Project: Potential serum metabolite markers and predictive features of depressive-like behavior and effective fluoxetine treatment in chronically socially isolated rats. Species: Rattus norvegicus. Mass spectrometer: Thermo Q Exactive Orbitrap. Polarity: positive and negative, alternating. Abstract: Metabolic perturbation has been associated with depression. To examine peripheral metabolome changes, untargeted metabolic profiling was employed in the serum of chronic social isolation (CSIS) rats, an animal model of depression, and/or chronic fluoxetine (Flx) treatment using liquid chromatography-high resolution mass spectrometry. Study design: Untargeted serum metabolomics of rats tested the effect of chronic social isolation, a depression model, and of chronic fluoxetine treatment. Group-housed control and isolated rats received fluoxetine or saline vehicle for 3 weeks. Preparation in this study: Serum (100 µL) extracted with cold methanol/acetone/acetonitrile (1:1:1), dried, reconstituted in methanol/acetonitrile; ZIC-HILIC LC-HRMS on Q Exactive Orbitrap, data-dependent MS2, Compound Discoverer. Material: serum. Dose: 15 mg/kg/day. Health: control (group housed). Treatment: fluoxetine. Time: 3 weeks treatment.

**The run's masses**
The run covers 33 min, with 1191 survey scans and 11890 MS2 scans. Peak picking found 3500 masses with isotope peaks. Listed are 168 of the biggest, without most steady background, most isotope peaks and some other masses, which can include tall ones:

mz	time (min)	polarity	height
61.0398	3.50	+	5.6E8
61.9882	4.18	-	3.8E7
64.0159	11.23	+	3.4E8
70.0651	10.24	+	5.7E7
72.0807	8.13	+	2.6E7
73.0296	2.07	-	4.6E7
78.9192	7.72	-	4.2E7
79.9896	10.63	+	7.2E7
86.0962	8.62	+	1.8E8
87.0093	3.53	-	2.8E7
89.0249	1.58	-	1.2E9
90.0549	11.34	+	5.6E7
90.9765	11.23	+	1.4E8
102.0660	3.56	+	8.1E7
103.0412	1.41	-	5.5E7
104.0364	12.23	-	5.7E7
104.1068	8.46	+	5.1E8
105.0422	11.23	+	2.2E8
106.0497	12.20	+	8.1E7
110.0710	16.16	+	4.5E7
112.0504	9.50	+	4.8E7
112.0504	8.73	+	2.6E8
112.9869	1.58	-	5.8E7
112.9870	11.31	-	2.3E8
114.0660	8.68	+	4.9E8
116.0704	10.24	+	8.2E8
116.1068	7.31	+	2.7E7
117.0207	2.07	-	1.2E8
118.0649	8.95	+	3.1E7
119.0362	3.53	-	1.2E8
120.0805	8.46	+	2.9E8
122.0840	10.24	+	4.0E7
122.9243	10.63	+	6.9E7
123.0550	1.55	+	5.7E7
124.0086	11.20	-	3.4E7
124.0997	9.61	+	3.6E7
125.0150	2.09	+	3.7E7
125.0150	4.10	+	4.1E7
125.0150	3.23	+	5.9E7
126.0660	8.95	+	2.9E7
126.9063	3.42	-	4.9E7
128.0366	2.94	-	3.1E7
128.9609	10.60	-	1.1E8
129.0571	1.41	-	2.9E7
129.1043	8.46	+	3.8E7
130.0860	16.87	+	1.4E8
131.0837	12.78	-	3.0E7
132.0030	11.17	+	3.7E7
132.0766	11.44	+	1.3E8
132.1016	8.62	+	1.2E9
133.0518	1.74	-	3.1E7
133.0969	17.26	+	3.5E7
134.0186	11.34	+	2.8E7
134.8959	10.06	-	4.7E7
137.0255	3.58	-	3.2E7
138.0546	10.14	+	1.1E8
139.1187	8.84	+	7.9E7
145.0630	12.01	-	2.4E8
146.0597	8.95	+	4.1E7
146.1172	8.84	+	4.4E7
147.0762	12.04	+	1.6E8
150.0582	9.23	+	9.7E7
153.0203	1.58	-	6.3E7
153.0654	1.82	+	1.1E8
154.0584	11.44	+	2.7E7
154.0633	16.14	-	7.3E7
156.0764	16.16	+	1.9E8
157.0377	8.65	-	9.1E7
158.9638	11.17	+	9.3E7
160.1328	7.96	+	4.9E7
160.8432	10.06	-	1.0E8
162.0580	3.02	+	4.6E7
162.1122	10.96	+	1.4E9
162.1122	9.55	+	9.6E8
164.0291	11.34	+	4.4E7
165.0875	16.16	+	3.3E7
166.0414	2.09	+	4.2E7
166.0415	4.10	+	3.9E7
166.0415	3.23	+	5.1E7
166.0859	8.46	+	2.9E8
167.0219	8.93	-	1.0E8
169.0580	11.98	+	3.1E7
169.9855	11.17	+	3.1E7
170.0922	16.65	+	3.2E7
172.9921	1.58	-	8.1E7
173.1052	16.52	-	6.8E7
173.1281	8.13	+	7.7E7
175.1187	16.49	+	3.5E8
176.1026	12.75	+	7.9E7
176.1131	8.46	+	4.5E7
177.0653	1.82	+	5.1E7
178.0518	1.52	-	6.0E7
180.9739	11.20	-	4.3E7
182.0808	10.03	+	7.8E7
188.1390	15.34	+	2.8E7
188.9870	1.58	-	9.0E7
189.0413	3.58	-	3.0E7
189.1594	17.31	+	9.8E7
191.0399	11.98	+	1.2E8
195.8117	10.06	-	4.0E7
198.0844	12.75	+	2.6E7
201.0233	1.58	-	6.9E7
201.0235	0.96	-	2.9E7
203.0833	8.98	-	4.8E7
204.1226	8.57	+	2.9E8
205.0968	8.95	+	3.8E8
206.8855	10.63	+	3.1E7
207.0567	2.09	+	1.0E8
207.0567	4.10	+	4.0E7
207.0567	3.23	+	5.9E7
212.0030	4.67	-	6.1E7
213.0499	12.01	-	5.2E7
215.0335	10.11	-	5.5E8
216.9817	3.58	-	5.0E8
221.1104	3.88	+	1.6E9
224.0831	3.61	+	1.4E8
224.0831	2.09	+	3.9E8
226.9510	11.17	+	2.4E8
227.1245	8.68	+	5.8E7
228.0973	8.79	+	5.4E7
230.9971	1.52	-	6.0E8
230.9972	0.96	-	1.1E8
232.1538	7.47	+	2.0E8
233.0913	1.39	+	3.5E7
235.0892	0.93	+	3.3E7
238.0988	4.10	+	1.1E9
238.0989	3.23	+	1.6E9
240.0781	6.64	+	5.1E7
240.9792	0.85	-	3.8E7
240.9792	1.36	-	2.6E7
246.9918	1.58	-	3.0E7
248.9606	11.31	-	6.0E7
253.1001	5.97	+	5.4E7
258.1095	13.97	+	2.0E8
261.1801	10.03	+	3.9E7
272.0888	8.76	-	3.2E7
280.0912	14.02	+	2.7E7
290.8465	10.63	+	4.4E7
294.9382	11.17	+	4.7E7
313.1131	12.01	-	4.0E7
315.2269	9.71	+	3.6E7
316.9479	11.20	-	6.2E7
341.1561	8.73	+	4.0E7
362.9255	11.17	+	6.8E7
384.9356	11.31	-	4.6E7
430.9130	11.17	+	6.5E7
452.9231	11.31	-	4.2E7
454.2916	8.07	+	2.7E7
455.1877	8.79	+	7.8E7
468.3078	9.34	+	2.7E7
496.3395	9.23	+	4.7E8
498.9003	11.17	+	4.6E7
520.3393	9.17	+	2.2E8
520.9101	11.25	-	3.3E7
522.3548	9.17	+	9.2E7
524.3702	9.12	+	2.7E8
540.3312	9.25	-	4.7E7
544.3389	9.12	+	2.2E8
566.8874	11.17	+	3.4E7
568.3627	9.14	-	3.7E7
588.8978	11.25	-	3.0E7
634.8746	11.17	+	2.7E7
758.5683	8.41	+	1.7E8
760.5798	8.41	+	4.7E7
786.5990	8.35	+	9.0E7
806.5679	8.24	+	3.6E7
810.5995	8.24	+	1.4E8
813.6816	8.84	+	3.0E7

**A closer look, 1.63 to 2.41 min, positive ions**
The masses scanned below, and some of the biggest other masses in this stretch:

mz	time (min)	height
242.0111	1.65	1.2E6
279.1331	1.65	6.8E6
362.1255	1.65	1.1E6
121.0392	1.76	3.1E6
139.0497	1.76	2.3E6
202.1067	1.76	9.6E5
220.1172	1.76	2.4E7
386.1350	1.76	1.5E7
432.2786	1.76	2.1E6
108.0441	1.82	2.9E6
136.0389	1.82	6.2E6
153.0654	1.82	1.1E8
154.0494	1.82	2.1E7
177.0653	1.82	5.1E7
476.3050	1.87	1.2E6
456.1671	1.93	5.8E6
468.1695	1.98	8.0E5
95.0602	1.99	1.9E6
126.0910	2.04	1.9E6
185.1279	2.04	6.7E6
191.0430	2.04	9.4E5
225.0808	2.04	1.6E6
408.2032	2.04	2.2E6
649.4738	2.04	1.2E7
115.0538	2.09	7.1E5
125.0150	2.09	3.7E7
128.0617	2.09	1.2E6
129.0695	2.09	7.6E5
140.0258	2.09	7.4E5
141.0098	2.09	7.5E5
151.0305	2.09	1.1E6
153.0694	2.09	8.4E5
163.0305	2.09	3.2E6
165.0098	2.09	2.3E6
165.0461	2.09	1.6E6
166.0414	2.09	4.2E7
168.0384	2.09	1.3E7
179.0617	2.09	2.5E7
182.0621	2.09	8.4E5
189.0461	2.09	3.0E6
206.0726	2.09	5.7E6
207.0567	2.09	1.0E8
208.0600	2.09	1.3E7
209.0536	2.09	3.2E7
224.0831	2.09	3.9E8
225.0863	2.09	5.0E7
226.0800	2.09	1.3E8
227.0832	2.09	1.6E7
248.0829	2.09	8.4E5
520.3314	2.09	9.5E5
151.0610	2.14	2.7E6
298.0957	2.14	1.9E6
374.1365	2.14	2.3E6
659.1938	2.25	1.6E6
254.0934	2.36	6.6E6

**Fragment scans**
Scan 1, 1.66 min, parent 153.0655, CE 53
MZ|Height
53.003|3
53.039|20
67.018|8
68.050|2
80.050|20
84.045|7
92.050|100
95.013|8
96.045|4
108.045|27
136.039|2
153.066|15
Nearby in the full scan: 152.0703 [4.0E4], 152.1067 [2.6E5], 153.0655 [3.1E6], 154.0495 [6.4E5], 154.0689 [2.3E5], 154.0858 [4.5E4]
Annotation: Level 2: C7H8N2O2 | [M+H]+ | Cn1ccc(=O)c(C(=N)O)c1.
Annotated peaks: m/z 53.003 C3HO+; m/z 53.039 C4H5+; m/z 67.018 C4H3O+ loss of C3H6N2O; m/z 68.050 C4H6N+ loss of C3H3NO2; m/z 80.050 C5H6N+ loss of C2H3NO2; m/z 84.045 C4H6NO+ loss of C3H3NO; m/z 92.050 C6H6N+ loss of CH3NO2; m/z 95.013 C5H3O2+ loss of C2H6N2; m/z 108.045 C6H6NO+ loss of CH3NO; m/z 136.039 C7H6NO2+ loss of NH3; m/z 153.066 C7H9N2O2+ precursor

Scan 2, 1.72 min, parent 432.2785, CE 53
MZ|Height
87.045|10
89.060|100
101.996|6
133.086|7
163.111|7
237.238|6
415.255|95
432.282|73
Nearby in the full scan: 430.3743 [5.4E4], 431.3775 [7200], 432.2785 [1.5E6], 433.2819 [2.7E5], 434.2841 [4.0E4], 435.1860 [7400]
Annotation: [M+NH4]+ of C18H38O10, probably Nonaethylene glycol, OCCOCCOCCOCCOCCOCCOCCOCCOCCO. Confidence 0.76.
Annotated peaks: m/z 87.045 C4H7O2+; m/z 89.060 C4H9O2+; m/z 133.086 C6H13O3+; m/z 163.111 C11H15O+; m/z 415.255 C18H39O10+ loss of NH3; m/z 432.282 C18H42NO10+ precursor
Ranked candidates for C18H38O10 [M+NH4]+: Nonaethylene glycol, OCCOCCOCCOCCOCCOCCOCCOCCOCCO 0.76; other 0.24

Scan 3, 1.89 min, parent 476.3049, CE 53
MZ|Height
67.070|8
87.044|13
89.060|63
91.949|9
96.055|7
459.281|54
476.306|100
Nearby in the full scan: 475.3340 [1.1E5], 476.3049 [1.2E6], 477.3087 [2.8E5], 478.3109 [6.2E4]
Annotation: Likely decaethylene glycol, OCCOCCOCCOCCOCCOCCOCCOCCOCCOCCO or a close isomer (C20H42O11, [M+NH4]+). Confidence 0.71.
Annotated peaks: m/z 87.044 C4H7O2+; m/z 89.060 C4H9O2+; m/z 459.281 C20H43O11+ loss of NH3; m/z 476.306 C20H46NO11+ precursor
Ranked candidates for C20H42O11 [M+NH4]+: decaethylene glycol, OCCOCCOCCOCCOCCOCCOCCOCCOCCOCCO 0.47; other 0.53

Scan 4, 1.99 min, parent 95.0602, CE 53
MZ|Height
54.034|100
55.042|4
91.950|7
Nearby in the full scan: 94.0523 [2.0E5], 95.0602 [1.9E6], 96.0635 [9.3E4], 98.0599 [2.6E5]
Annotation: Composition C5H7N2+; not identified further. Confidence 1.00.
Annotated peaks: m/z 54.034 C3H4N+ loss of C2H3N

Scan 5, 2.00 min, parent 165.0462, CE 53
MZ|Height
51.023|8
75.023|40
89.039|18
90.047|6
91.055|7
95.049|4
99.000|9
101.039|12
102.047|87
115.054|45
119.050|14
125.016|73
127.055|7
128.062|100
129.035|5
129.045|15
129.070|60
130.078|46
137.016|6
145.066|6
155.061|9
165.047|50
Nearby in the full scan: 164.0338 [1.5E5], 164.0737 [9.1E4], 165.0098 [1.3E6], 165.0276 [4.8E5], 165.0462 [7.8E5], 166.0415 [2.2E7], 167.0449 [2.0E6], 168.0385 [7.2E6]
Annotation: Composition C10H10Cl+; not identified further. Confidence 0.95. The spectrum may be mixed.
Annotated peaks: m/z 51.023 C4H3+; m/z 89.039 C7H5+ loss of C3H5Cl; m/z 91.055 C7H7+ loss of C3H3Cl; m/z 99.000 C5H4Cl+ loss of C5H6; m/z 101.039 C8H5+ loss of C2H5Cl; m/z 102.047 C8H6+•; m/z 115.054 C9H7+ loss of CH3Cl; m/z 125.016 C7H6Cl+ loss of C3H4; m/z 129.070 C10H9+ loss of HCl; m/z 130.078 C10H10+•; m/z 137.016 C8H6Cl+ loss of C2H4; m/z 165.047 C10H10Cl+ precursor
Ranked candidates for C10H11ClO [M+H-H2O]+: 1-(4-chlorophenyl)cyclobutan-1-ol, OC1(c2ccc(Cl)cc2)CCC1 0.15; 1-(2-chlorophenyl)cyclobutan-1-ol, OC1(c2ccccc2Cl)CCC1 0.05; other 0.80

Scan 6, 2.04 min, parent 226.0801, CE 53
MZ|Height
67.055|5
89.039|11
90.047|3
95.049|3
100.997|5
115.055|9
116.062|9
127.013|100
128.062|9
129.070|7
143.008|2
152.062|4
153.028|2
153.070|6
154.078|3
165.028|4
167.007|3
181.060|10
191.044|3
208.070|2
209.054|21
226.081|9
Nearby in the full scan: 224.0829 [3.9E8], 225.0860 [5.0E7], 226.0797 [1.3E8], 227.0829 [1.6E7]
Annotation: Composition C12H15ClNO+; not identified further. The selected precursor is its M+2 isotope peak.

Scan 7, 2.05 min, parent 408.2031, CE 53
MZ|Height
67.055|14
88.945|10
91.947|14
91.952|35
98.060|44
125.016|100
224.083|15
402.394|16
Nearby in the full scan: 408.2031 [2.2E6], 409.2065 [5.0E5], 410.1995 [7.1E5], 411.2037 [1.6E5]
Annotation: Unassigned.

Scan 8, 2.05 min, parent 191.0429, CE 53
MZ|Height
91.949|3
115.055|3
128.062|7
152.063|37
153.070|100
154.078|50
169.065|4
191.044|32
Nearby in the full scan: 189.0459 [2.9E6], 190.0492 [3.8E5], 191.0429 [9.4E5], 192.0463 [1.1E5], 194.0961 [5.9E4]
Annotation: Composition C12H10Cl+; not identified further. The selected precursor is its M+2 isotope peak. Confidence 0.96.

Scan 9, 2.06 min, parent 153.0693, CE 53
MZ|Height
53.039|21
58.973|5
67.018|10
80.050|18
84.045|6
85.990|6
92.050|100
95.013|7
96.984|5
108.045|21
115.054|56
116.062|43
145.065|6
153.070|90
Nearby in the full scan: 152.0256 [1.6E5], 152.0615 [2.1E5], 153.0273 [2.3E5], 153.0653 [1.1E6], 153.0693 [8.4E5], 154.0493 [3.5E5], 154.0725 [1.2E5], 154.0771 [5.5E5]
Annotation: Best ion formula, uncertain: C12H9+. The spectrum may be mixed.

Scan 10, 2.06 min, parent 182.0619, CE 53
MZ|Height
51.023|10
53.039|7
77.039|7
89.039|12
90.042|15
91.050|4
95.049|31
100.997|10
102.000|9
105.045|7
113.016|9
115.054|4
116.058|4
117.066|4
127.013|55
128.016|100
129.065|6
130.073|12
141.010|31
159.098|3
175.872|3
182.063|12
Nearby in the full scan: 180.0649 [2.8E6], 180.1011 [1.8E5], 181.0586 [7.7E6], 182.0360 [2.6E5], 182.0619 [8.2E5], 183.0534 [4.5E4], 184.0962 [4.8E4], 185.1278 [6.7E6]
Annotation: No confident match or formula.

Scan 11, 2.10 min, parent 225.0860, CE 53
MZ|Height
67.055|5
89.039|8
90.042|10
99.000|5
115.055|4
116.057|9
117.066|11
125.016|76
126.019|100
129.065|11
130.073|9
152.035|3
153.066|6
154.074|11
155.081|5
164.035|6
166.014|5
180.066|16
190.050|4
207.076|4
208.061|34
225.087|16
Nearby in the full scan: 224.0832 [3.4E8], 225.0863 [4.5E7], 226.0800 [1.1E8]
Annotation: Composition C12H15ClNO+; not identified further. The selected precursor is its M+1 isotope peak.

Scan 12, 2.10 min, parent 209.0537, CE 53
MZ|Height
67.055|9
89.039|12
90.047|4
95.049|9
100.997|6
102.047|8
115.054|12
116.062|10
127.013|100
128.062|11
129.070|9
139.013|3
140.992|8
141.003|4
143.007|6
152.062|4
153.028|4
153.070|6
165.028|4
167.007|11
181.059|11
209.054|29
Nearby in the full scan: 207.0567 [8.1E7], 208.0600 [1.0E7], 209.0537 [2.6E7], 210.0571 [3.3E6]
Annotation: Composition C12H12ClO+; not identified further. The selected precursor is its M+2 isotope peak.

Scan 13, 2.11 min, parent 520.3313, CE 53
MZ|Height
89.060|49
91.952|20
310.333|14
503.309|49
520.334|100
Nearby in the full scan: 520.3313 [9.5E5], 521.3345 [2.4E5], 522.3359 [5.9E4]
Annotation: [M+NH4]+ of C22H46O12; best candidate, uncertain: undecaethylene glycol, OCCOCCOCCOCCOCCOCCOCCOCCOCCOCCOCCO. Confidence 0.56. Likely class: Organooxygen compounds.
Annotated peaks: m/z 89.060 C4H9O2+; m/z 503.309 C22H47O12+ loss of NH3; m/z 520.334 C22H50NO12+ precursor
Ranked candidates for C22H46O12 [M+NH4]+: undecaethylene glycol, OCCOCCOCCOCCOCCOCCOCCOCCOCCOCCOCCO 0.56; other 0.44

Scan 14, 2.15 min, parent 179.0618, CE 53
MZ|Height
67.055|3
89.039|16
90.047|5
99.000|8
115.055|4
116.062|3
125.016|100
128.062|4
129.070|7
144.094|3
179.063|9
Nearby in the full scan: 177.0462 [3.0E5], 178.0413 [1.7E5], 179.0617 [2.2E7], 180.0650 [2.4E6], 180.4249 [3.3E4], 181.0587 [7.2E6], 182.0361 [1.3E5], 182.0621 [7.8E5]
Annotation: Composition C11H12Cl+; not identified further. May be an in-source fragment. Confidence 0.99.
Annotated peaks: m/z 89.039 C7H5+ loss of C4H7Cl; m/z 99.000 C5H4Cl+ loss of C6H8; m/z 125.016 C7H6Cl+ loss of C4H6; m/z 129.070 C10H9+ loss of CH3Cl; m/z 179.063 C11H12Cl+ precursor

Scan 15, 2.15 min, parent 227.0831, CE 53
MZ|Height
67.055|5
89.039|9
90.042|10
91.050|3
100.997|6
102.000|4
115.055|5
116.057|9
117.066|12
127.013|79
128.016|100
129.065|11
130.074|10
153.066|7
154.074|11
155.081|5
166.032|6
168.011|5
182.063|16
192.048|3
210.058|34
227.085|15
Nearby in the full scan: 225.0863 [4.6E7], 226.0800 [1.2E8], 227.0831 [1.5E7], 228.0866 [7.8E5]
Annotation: Likely iron adduct ion: FeC9H19N2O+. This scan alone may not settle the call. Confidence 0.81.

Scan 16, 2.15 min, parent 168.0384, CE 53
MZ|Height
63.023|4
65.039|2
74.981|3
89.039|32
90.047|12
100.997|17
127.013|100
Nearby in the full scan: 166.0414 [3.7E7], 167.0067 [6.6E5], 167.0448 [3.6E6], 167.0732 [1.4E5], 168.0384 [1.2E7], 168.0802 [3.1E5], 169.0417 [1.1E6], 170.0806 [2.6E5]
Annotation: Composition C9H9ClN+; not identified further. The selected precursor is its M+2 isotope peak.

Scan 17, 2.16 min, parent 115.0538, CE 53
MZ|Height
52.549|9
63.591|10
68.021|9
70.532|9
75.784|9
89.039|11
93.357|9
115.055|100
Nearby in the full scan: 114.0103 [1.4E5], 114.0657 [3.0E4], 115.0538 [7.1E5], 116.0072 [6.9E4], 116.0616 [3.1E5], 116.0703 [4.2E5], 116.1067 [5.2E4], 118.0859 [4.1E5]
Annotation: Composition C9H7+; not identified further. This scan alone may not settle the call.

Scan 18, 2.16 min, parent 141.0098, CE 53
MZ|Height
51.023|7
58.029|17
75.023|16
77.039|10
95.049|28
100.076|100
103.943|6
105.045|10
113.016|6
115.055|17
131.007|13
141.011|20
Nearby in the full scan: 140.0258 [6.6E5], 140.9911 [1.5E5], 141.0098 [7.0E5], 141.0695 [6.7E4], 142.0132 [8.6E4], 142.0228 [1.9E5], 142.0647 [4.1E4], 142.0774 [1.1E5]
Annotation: Best ion formula, uncertain: C7H6ClO+. This spectrum alone may not be enough to confirm it. Some main peaks are unassigned, so the spectrum may be mixed.

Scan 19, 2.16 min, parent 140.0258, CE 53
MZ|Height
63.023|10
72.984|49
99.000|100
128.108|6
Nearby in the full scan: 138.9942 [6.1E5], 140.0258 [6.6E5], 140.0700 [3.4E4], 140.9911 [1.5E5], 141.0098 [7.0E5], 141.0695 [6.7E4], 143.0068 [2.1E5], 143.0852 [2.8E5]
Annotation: Best ion formula, uncertain: C7H7ClN+. Confidence 0.64.
Annotated peaks: m/z 63.023 C5H3+ loss of C2H4ClN; m/z 72.984 C3H2Cl+ loss of C4H5N; m/z 99.000 C5H4Cl+ loss of C2H3N

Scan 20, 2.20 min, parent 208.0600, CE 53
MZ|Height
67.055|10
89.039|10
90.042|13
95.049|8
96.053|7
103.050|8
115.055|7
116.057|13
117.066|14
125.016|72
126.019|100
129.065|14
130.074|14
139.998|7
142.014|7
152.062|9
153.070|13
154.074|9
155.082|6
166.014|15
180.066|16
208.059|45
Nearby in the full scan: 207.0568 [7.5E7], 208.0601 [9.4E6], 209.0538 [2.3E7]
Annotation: Composition C12H12ClO+; not identified further. The selected precursor is its M+1 isotope peak.

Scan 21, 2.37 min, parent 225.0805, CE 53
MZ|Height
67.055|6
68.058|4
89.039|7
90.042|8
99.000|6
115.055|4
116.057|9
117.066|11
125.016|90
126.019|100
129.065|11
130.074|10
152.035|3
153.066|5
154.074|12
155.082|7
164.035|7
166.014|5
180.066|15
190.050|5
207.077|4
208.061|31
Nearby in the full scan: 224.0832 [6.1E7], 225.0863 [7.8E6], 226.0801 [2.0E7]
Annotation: No confident match or formula. The spectrum may be mixed.

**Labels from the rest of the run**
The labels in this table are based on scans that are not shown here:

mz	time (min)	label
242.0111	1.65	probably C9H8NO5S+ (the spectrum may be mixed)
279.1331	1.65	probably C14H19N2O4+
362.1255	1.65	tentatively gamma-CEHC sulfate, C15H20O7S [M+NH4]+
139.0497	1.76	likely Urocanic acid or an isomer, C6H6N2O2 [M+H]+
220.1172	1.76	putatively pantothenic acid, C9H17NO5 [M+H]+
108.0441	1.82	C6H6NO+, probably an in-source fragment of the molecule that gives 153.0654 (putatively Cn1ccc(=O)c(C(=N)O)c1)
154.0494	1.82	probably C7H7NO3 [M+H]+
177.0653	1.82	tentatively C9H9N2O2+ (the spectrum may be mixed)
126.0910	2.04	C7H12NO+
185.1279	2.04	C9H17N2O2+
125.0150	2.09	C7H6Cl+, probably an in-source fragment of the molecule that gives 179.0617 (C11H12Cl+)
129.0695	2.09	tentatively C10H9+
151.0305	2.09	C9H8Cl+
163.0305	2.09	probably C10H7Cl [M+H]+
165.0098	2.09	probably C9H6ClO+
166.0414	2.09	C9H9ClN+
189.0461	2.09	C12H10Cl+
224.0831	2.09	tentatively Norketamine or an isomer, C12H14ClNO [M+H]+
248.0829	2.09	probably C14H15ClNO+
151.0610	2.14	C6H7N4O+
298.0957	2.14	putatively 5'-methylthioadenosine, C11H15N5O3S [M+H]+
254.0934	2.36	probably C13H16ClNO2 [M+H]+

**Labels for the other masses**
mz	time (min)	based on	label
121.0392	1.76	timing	probably [M+H-H2O]+ of the molecule that gives 139.0497 (likely Urocanic acid or an isomer)
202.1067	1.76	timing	probably [M+H-H2O]+ of the molecule that gives 220.1172 (putatively pantothenic acid)
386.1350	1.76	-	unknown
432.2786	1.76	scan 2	likely Nonaethylene glycol, C18H38O10 [M+NH4]+, usually a lab contaminant
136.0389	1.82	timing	probably [M+H-NH3]+ of the molecule that gives 153.0654 (putatively Cn1ccc(=O)c(C(=N)O)c1)
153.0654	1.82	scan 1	putatively Cn1ccc(=O)c(C(=N)O)c1, C7H8N2O2 [M+H]+
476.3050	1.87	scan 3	likely decaethylene glycol or an isomer, C20H42O11 [M+NH4]+, usually a lab contaminant
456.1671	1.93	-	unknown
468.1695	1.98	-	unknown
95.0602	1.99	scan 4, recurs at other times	C5H7N2+ (perhaps background, or a peak's tail)
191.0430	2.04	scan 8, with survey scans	probably an isotope peak of 189.0461
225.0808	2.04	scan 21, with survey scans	probably an isotope peak of 224.0831
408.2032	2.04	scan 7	unknown
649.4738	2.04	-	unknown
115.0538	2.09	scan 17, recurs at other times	probably C9H7+ (perhaps background, or a peak's tail)
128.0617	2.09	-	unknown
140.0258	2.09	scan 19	tentatively C7H7ClN+
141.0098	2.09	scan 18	tentatively C7H6ClO+ (the spectrum may be mixed)
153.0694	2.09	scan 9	tentatively C12H9+ (the spectrum may be mixed)
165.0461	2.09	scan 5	C10H10Cl+ (the spectrum may be mixed)
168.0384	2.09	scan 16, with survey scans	probably an isotope peak of 166.0414
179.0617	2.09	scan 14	C11H12Cl+
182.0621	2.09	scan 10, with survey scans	probably an isotope peak of 179.0617
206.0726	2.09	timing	probably [M+H-H2O]+ of the molecule that gives 224.0831 (tentatively Norketamine or an isomer)
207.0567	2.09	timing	probably [M+H-NH3]+ of the molecule that gives 224.0831 (tentatively Norketamine or an isomer)
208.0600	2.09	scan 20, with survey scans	probably an isotope peak of 207.0567
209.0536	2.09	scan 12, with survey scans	probably an isotope peak of 207.0567
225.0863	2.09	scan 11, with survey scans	probably an isotope peak of 224.0831
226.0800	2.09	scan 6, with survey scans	probably an isotope peak of 224.0831
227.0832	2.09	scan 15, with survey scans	probably an isotope peak of 224.0831
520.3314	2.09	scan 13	tentatively undecaethylene glycol, C22H46O12 [M+NH4]+, usually a lab contaminant
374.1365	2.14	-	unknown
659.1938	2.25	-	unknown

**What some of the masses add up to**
- At 1.76 min, 2 masses probably come from one molecule, putatively pantothenic acid (C9H17NO5): 220.1172 [M+H]+ and 202.1067 [M+H-H2O]+.
- At 1.76 min, 2 masses probably come from one molecule, likely Urocanic acid or an isomer (C6H6N2O2): 139.0497 [M+H]+ and 121.0392 [M+H-H2O]+.
- At 1.82 min, 3 masses probably come from one molecule, putatively Cn1ccc(=O)c(C(=N)O)c1 (C7H8N2O2): 153.0654 [M+H]+, 136.0389 [M+H-NH3]+ and 108.0441 fragment.
- At 2.09 min, 3 masses probably come from one molecule, tentatively Norketamine or an isomer (C12H14ClNO): 224.0831 [M+H]+, 206.0726 [M+H-H2O]+ and 207.0567 [M+H-NH3]+.